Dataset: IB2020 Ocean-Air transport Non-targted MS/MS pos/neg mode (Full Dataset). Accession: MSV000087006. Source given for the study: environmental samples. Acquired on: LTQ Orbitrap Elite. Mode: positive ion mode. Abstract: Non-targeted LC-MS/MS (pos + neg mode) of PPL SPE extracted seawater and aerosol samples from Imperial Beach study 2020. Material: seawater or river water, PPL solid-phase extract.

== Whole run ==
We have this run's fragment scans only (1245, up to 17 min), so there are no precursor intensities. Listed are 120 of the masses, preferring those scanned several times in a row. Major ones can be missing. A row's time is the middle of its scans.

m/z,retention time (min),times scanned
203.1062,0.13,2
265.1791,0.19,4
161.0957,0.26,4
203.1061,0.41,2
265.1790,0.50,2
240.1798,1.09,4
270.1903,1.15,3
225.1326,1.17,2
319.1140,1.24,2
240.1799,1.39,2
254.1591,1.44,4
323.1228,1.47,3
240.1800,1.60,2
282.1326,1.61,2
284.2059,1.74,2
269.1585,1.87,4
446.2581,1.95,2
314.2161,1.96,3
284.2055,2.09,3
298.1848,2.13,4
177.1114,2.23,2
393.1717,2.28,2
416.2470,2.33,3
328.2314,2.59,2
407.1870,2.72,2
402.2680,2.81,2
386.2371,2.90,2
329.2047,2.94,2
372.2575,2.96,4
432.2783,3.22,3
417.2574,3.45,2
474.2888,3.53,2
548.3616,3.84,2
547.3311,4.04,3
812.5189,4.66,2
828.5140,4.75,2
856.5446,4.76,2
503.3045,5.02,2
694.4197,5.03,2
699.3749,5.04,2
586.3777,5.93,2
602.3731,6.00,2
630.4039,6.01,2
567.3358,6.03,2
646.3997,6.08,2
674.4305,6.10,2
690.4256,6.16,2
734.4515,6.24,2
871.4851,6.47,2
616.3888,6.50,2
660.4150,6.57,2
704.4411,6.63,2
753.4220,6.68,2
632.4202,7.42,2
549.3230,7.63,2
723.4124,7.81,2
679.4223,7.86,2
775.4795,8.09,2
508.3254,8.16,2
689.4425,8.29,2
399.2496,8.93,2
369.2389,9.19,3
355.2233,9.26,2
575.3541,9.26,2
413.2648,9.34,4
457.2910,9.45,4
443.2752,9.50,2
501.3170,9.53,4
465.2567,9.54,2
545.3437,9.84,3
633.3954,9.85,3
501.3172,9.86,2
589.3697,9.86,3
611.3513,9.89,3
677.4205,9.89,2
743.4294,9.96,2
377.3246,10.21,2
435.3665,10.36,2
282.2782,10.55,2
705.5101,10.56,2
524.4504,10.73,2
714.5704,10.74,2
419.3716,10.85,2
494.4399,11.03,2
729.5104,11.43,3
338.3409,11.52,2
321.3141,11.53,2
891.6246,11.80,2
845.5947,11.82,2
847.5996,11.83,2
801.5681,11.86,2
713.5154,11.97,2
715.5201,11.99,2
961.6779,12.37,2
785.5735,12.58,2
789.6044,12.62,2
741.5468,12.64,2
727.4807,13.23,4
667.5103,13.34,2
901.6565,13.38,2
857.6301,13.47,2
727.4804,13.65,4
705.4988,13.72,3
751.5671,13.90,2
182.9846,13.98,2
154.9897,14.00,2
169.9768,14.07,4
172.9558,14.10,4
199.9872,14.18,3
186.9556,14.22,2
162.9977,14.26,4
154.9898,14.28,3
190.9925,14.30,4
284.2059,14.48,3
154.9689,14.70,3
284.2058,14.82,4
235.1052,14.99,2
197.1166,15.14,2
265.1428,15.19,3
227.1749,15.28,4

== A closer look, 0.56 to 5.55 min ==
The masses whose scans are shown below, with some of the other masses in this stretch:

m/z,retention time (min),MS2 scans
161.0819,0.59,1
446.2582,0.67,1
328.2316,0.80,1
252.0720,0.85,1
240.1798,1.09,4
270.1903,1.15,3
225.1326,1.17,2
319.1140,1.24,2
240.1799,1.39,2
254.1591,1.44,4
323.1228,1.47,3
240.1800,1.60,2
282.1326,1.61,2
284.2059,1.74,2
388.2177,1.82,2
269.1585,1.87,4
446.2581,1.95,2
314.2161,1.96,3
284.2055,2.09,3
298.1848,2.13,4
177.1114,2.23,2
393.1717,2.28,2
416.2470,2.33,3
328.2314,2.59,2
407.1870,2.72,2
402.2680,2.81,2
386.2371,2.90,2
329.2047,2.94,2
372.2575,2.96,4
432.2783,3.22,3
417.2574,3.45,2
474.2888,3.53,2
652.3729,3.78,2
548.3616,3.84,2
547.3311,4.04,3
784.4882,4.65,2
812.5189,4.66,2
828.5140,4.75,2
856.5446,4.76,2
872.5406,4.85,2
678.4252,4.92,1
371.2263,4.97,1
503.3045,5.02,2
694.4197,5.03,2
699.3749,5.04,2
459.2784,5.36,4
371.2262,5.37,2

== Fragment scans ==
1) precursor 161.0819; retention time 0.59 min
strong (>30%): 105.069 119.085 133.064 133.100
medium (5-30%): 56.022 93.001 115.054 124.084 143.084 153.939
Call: Ion formula probably C8H9N4+. This scan alone may not settle the call.

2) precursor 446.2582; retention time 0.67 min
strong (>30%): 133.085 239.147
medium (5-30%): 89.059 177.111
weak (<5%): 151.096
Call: Formula candidates: C18H40NO11+ 0.70. If right, neutral C18H36O11, [M+NH4]+. If C18H40NO11+: assigned ions: 239.147 C10H23O6+, 177.111 C8H17O4+, 133.085 C6H13O3+, 89.059 C4H9O2+.

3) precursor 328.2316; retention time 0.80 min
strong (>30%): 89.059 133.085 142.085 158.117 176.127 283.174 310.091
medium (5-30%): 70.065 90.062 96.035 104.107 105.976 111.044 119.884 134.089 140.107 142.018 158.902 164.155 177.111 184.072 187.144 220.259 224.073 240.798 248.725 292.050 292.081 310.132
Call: Ion formula probably C14H34NO7+. Confidence 0.72.
Fragment ions: m/z 89.059 C4H9O2+; m/z 111.044 C6H7O2+; m/z 133.085 C6H13O3+; m/z 158.117 C8H16NO2+; m/z 176.127 C8H18NO3+; m/z 177.111 C8H17O4+; m/z 283.174 C12H27O7+

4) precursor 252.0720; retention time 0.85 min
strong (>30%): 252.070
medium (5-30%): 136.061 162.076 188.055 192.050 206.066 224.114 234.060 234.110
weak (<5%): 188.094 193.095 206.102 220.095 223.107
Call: Likely formula C9H9N5O4 ([M+H]+, ion C9H10N5O4+). Confidence 0.98.
Structure candidates for C9H9N5O4 [M+H]+, most likely first: 0.48 2-(9H-purin-6-ylamino)butanedioic acid, O=C(O)CC(Nc1ncnc2[nH]cnc12)C(=O)O; 0.03 O=C(O)CC(N=c1ncnc2[nH][nH]cc1-2)C(=O)O (in silico); 0.49 none of these
Fragment ions: m/z 136.061 C5H6N5+; m/z 162.076 C7H8N5+; m/z 188.055 C8H6N5O+; m/z 192.050 C7H6N5O2+; m/z 206.066 C8H8N5O2+; m/z 234.060 C9H8N5O3+; m/z 252.070 C9H10N5O4+ precursor

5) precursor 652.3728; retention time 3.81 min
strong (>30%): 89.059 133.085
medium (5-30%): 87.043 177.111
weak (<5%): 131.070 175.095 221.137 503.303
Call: Likely formula C27H54O16 ([M+NH4]+, ion C27H58NO16+). Confidence 0.96. Likely class: Organooxygen compounds.
Structure candidates for C27H54O16 [M+NH4]+, most likely first: 0.13 OCCOCCOCCOCCOCCOCCOCCOCCOCCOCCOCCOC1OCC(O)C(O)C1O (in silico); 0.03 OCCOCCOCCOCCOCCOCCOCCOCCOCCOCCOCCOC1OC(CO)C(O)C1O (in silico); 0.03 COC(=O)C(O)C(O)COCCOCCOCCOCCOCCOCCOCCOCCOCCOCCOCCO (in silico); 0.81 none of these
Fragment ions: m/z 87.043 C4H7O2+; m/z 89.059 C4H9O2+; m/z 131.070 C6H11O3+; m/z 133.085 C6H13O3+; m/z 177.111 C8H17O4+; m/z 221.137 C10H21O5+

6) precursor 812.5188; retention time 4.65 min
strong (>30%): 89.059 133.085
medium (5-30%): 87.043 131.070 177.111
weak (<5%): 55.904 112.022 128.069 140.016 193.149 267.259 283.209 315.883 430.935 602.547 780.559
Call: Likely formula C36H74O18 ([M+NH4]+, ion C36H78NO18+). Confidence 0.88. Likely class: Organooxygen compounds.
Fragment ions: m/z 87.043 C4H7O2+; m/z 89.059 C4H9O2+; m/z 131.070 C6H11O3+; m/z 133.085 C6H13O3+; m/z 177.111 C8H17O4+

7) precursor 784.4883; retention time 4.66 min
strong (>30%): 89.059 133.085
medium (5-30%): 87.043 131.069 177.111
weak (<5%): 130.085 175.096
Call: Likely HO-PEG17-OH, OCCOCCOCCOCCOCCOCCOCCOCCOCCOCCOCCOCCOCCOCCOCCOCCOCCO (C34H70O18, [M+NH4]+). Confidence 0.87.
Structure candidates for C34H70O18 [M+NH4]+, most likely first: 0.87 HO-PEG17-OH, OCCOCCOCCOCCOCCOCCOCCOCCOCCOCCOCCOCCOCCOCCOCCOCCOCCO; 0.13 none of these
Fragment ions: m/z 87.043 C4H7O2+; m/z 89.059 C4H9O2+ (piece *CCOCCO); m/z 131.069 C6H11O3+; m/z 133.085 C6H13O3+ (piece *CCOCCOCCO); m/z 175.096 C8H15O4+; m/z 177.111 C8H17O4+ (piece *CCOCCOCCOCCO)

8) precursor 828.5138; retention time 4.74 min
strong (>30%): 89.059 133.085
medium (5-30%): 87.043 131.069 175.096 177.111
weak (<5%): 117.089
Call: Tentatively OCCOCCOCCOCCOCCOCCOCCOCCOCCOCCOCCOCCOCCOCCOCCOCCOCCOCCO (C36H74O19, [M+NH4]+). Confidence 0.70.
Structure candidates for C36H74O19 [M+NH4]+, most likely first: 0.70 OCCOCCOCCOCCOCCOCCOCCOCCOCCOCCOCCOCCOCCOCCOCCOCCOCCOCCO; 0.30 none of these
Fragment ions: m/z 87.043 C4H7O2+; m/z 89.059 C4H9O2+; m/z 131.069 C6H11O3+; m/z 133.085 C6H13O3+; m/z 175.096 C8H15O4+; m/z 177.111 C8H17O4+

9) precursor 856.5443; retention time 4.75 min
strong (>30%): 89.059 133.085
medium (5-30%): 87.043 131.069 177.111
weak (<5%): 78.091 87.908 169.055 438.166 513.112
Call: Ion formula probably C38H82NO19+. Confidence 0.66.
Structure candidates for C38H78O19 [M+NH4]+, most likely first: 0.08 CCC(CO)(COCCOCCOCCOCCOCCOCCOCCOCCO)COCCOCCOCCOCCOCCOCCOCCOCCO (in silico); 0.04 OCCOCCOCCOCCOCCOCCOCCOCCOCCCCOCCOCCOCCOCCOCCOCCOCCOCCOCCO; 0.88 none of these
Fragment ions: m/z 87.043 C4H7O2+; m/z 89.059 C4H9O2+; m/z 131.069 C6H11O3+; m/z 133.085 C6H13O3+; m/z 177.111 C8H17O4+

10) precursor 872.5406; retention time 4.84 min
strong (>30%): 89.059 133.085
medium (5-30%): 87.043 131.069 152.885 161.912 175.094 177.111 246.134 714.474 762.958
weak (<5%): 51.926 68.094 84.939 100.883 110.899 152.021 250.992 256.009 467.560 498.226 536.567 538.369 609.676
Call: Likely OCCOCCOCCOCCOCCOCCOCCOCCOCCOCCOCCOCCOCCOCCOCCOCCOCCOCCOCCO (C38H78O20, [M+NH4]+). Confidence 0.71.
Structure candidates for C38H78O20 [M+NH4]+, most likely first: 0.71 OCCOCCOCCOCCOCCOCCOCCOCCOCCOCCOCCOCCOCCOCCOCCOCCOCCOCCOCCO; 0.29 none of these
Fragment ions: m/z 87.043 C4H7O2+; m/z 89.059 C4H9O2+ (piece *CCOCCO); m/z 131.069 C6H11O3+; m/z 133.085 C6H13O3+ (piece *CCOCCOCCO); m/z 175.094 C8H15O4+; m/z 177.111 C8H17O4+ (piece *CCOCCOCCOCCO)

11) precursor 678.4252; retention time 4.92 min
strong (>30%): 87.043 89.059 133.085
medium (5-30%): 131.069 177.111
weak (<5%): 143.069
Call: Likely formula C30H60O15 ([M+NH4]+, ion C30H64NO15+). Confidence 0.77.
Structure candidates, most likely first: 0.17 C=COCCOCCOCCOCCOCCOCCOCCOCCOCCOCCOCCOCCOCCOCCO as [M+NH4]+; 0.11 CCOCCOCCOCCOCCOCCOCCOCCOCCOCCOCCOCCOCCOCCOC(C)=O as [M+NH4]+ (in silico); 0.08 NCCOCCOCCOCCOCCOCCOCCOCCOCCOCCOCCOCCOCCOCCOCCO as [M+H]+; 0.03 CC(C)(C)OC(=O)COCCOCCOCCOCCOCCOCCOCCOCCOCCOCCOCCOCCO as [M+NH4]+; 0.61 none of these
Fragment ions: m/z 87.043 C4H7O2+; m/z 89.059 C4H9O2+; m/z 131.069 C6H11O3+; m/z 133.085 C6H13O3+; m/z 143.069 C7H11O3+; m/z 177.111 C8H17O4+

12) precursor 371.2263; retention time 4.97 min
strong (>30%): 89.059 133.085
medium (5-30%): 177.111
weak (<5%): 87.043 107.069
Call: Tentatively Octaethylene glycol, OCCOCCOCCOCCOCCOCCOCCOCCO (C16H34O9, [M+H]+). Confidence 0.57.
Structure candidates for C16H34O9 [M+H]+, most likely first: 0.57 Octaethylene glycol, OCCOCCOCCOCCOCCOCCOCCOCCO; 0.43 none of these
Fragment ions: m/z 87.043 C4H7O2+; m/z 89.059 C4H9O2+; m/z 133.085 C6H13O3+; m/z 177.111 C8H17O4+

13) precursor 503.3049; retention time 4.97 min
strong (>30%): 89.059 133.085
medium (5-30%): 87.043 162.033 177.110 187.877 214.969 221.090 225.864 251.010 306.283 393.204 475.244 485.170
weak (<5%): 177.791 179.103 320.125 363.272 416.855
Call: Likely undecaethylene glycol, OCCOCCOCCOCCOCCOCCOCCOCCOCCOCCOCCO (C22H46O12, [M+H]+). Confidence 0.90. Likely class: Organooxygen compounds. This scan alone may not settle the call.
Structure candidates for C22H46O12 [M+H]+, most likely first: 0.90 undecaethylene glycol, OCCOCCOCCOCCOCCOCCOCCOCCOCCOCCOCCO; 0.10 none of these
Fragment ions: m/z 87.043 C4H7O2+; m/z 89.059 C4H9O2+ (piece *CCOCCO); m/z 133.085 C6H13O3+ (piece *CCOCCOCCO); m/z 177.110 C8H17O4+ (piece *CCOCCOCCOCCO); m/z 363.272 C19H39O6+

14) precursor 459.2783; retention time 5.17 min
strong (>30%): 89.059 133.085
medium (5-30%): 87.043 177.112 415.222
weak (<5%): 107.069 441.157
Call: Likely decaethylene glycol, OCCOCCOCCOCCOCCOCCOCCOCCOCCOCCO (C20H42O11, [M+H]+). Confidence 0.72. Likely class: Organooxygen compounds.
Structure candidates for C20H42O11 [M+H]+, most likely first: 0.72 decaethylene glycol, OCCOCCOCCOCCOCCOCCOCCOCCOCCOCCO; 0.28 none of these
Fragment ions: m/z 87.043 C4H7O2+; m/z 89.059 C4H9O2+ (piece *CCOCCO); m/z 133.085 C6H13O3+ (piece *CCOCCOCCO); m/z 177.112 C8H17O4+ (piece *CCOCCOCCOCCO)

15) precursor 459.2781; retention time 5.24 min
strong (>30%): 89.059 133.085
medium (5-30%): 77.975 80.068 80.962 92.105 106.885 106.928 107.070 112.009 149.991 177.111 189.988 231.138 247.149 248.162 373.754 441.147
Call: Likely decaethylene glycol, OCCOCCOCCOCCOCCOCCOCCOCCOCCOCCO (C20H42O11, [M+H]+). This scan alone may not settle the call. Confidence 0.79.
Structure candidates for C20H42O11 [M+H]+, most likely first: 0.79 decaethylene glycol, OCCOCCOCCOCCOCCOCCOCCOCCOCCOCCO; 0.21 none of these
Fragment ions: m/z 89.059 C4H9O2+ (piece *CCOCCO); m/z 107.070 C4H11O3+ (piece *OCCOCCO); m/z 133.085 C6H13O3+ (piece *CCOCCOCCO); m/z 177.111 C8H17O4+ (piece *CCOCCOCCOCCO)

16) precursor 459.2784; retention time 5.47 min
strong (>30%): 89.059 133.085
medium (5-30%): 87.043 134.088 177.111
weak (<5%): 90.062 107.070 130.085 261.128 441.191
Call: Likely decaethylene glycol, OCCOCCOCCOCCOCCOCCOCCOCCOCCOCCO (C20H42O11, [M+H]+). Confidence 0.71.
Structure candidates for C20H42O11 [M+H]+, most likely first: 0.71 decaethylene glycol, OCCOCCOCCOCCOCCOCCOCCOCCOCCOCCO; 0.29 none of these
Fragment ions: m/z 87.043 C4H7O2+; m/z 89.059 C4H9O2+ (piece *CCOCCO); m/z 133.085 C6H13O3+ (piece *CCOCCOCCO); m/z 177.111 C8H17O4+ (piece *CCOCCOCCOCCO)

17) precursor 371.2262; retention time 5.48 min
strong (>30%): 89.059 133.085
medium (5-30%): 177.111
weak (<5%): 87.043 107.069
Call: Tentatively Octaethylene glycol, OCCOCCOCCOCCOCCOCCOCCOCCO (C16H34O9, [M+H]+). Confidence 0.57.
Structure candidates for C16H34O9 [M+H]+, most likely first: 0.57 Octaethylene glycol, OCCOCCOCCOCCOCCOCCOCCOCCO; 0.43 none of these
Fragment ions: m/z 87.043 C4H7O2+; m/z 89.059 C4H9O2+; m/z 133.085 C6H13O3+; m/z 177.111 C8H17O4+

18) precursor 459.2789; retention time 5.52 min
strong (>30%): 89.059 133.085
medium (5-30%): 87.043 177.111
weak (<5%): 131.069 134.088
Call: Likely decaethylene glycol, OCCOCCOCCOCCOCCOCCOCCOCCOCCOCCO (C20H42O11, [M+H]+). Confidence 0.72.
Structure candidates for C20H42O11 [M+H]+, most likely first: 0.72 decaethylene glycol, OCCOCCOCCOCCOCCOCCOCCOCCOCCOCCO; 0.28 none of these
Fragment ions: m/z 87.043 C4H7O2+; m/z 89.059 C4H9O2+ (piece *CCOCCO); m/z 133.085 C6H13O3+ (piece *CCOCCOCCO); m/z 177.111 C8H17O4+ (piece *CCOCCOCCOCCO)

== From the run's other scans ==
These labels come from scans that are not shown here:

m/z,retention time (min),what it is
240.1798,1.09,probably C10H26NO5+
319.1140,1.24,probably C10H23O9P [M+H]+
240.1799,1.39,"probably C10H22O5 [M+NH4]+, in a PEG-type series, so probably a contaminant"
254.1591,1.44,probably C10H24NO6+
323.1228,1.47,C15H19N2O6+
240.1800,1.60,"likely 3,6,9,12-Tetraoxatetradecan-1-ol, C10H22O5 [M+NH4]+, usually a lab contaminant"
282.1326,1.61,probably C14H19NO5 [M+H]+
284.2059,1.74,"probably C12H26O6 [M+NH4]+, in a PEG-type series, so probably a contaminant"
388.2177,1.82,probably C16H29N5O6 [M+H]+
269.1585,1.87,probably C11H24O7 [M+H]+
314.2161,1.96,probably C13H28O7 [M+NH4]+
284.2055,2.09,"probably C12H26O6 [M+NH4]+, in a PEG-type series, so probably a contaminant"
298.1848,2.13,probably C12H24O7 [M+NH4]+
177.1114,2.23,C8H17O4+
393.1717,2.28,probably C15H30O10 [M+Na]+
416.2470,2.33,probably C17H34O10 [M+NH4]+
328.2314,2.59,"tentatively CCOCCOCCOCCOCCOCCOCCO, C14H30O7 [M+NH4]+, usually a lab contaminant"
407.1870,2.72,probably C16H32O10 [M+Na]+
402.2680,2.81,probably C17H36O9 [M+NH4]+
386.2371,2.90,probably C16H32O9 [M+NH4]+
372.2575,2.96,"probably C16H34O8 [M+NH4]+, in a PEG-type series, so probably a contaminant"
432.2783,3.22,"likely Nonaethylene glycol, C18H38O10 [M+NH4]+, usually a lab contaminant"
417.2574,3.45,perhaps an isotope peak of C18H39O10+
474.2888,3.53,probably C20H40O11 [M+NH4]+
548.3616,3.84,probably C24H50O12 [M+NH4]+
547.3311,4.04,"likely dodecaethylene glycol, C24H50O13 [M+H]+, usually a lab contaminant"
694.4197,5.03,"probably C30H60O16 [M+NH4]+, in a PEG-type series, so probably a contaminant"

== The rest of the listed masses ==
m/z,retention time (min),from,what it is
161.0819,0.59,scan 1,tentatively C8H9N4+
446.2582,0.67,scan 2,not assigned
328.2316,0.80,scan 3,tentatively C14H34NO7+
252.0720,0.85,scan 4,probably C9H9N5O4 [M+H]+
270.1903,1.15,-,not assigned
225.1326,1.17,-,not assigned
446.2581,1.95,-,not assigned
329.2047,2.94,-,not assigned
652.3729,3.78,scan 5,probably C27H54O16 [M+NH4]+
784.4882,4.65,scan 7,"likely HO-PEG17-OH, C34H70O18 [M+NH4]+, usually a lab contaminant"
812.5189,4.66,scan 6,"probably C36H74O18 [M+NH4]+, in a PEG-type series, so probably a contaminant"
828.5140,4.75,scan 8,"tentatively OCCOCCOCCOCCOCCOCCOCCOCCOCCOCCOCCOCCOCCOCCOCCOCCOCCOCCO, C36H74O19 [M+NH4]+, usually a lab contaminant"
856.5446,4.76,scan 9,"tentatively C38H82NO19+, in a PEG-type series, so probably a contaminant"
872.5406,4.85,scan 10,"likely OCCOCCOCCOCCOCCOCCOCCOCCOCCOCCOCCOCCOCCOCCOCCOCCOCCOCCOCCO, C38H78O20 [M+NH4]+, usually a lab contaminant"
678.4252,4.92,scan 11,probably C30H60O15 [M+NH4]+
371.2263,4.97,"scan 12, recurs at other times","tentatively Octaethylene glycol, C16H34O9 [M+H]+, usually a lab contaminant (perhaps background, or a peak's tail)"
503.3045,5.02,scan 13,"likely undecaethylene glycol, C22H46O12 [M+H]+, usually a lab contaminant"
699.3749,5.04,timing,"probably [M+Na]+ of the molecule that gives 694.4197 (C30H60O16), in a PEG-type series, so probably a contaminant"
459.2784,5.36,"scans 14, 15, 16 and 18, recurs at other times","likely decaethylene glycol, C20H42O11 [M+H]+, usually a lab contaminant (perhaps background, or a peak's tail)"
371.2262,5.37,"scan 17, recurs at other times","tentatively Octaethylene glycol, C16H34O9 [M+H]+, usually a lab contaminant (perhaps background, or a peak's tail)"

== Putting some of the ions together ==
- At 5.03 min, 2 masses probably come from one molecule, C30H60O16, in a PEG-type series, so probably a contaminant: 694.4197 [M+NH4]+ and 699.3749 [M+Na]+.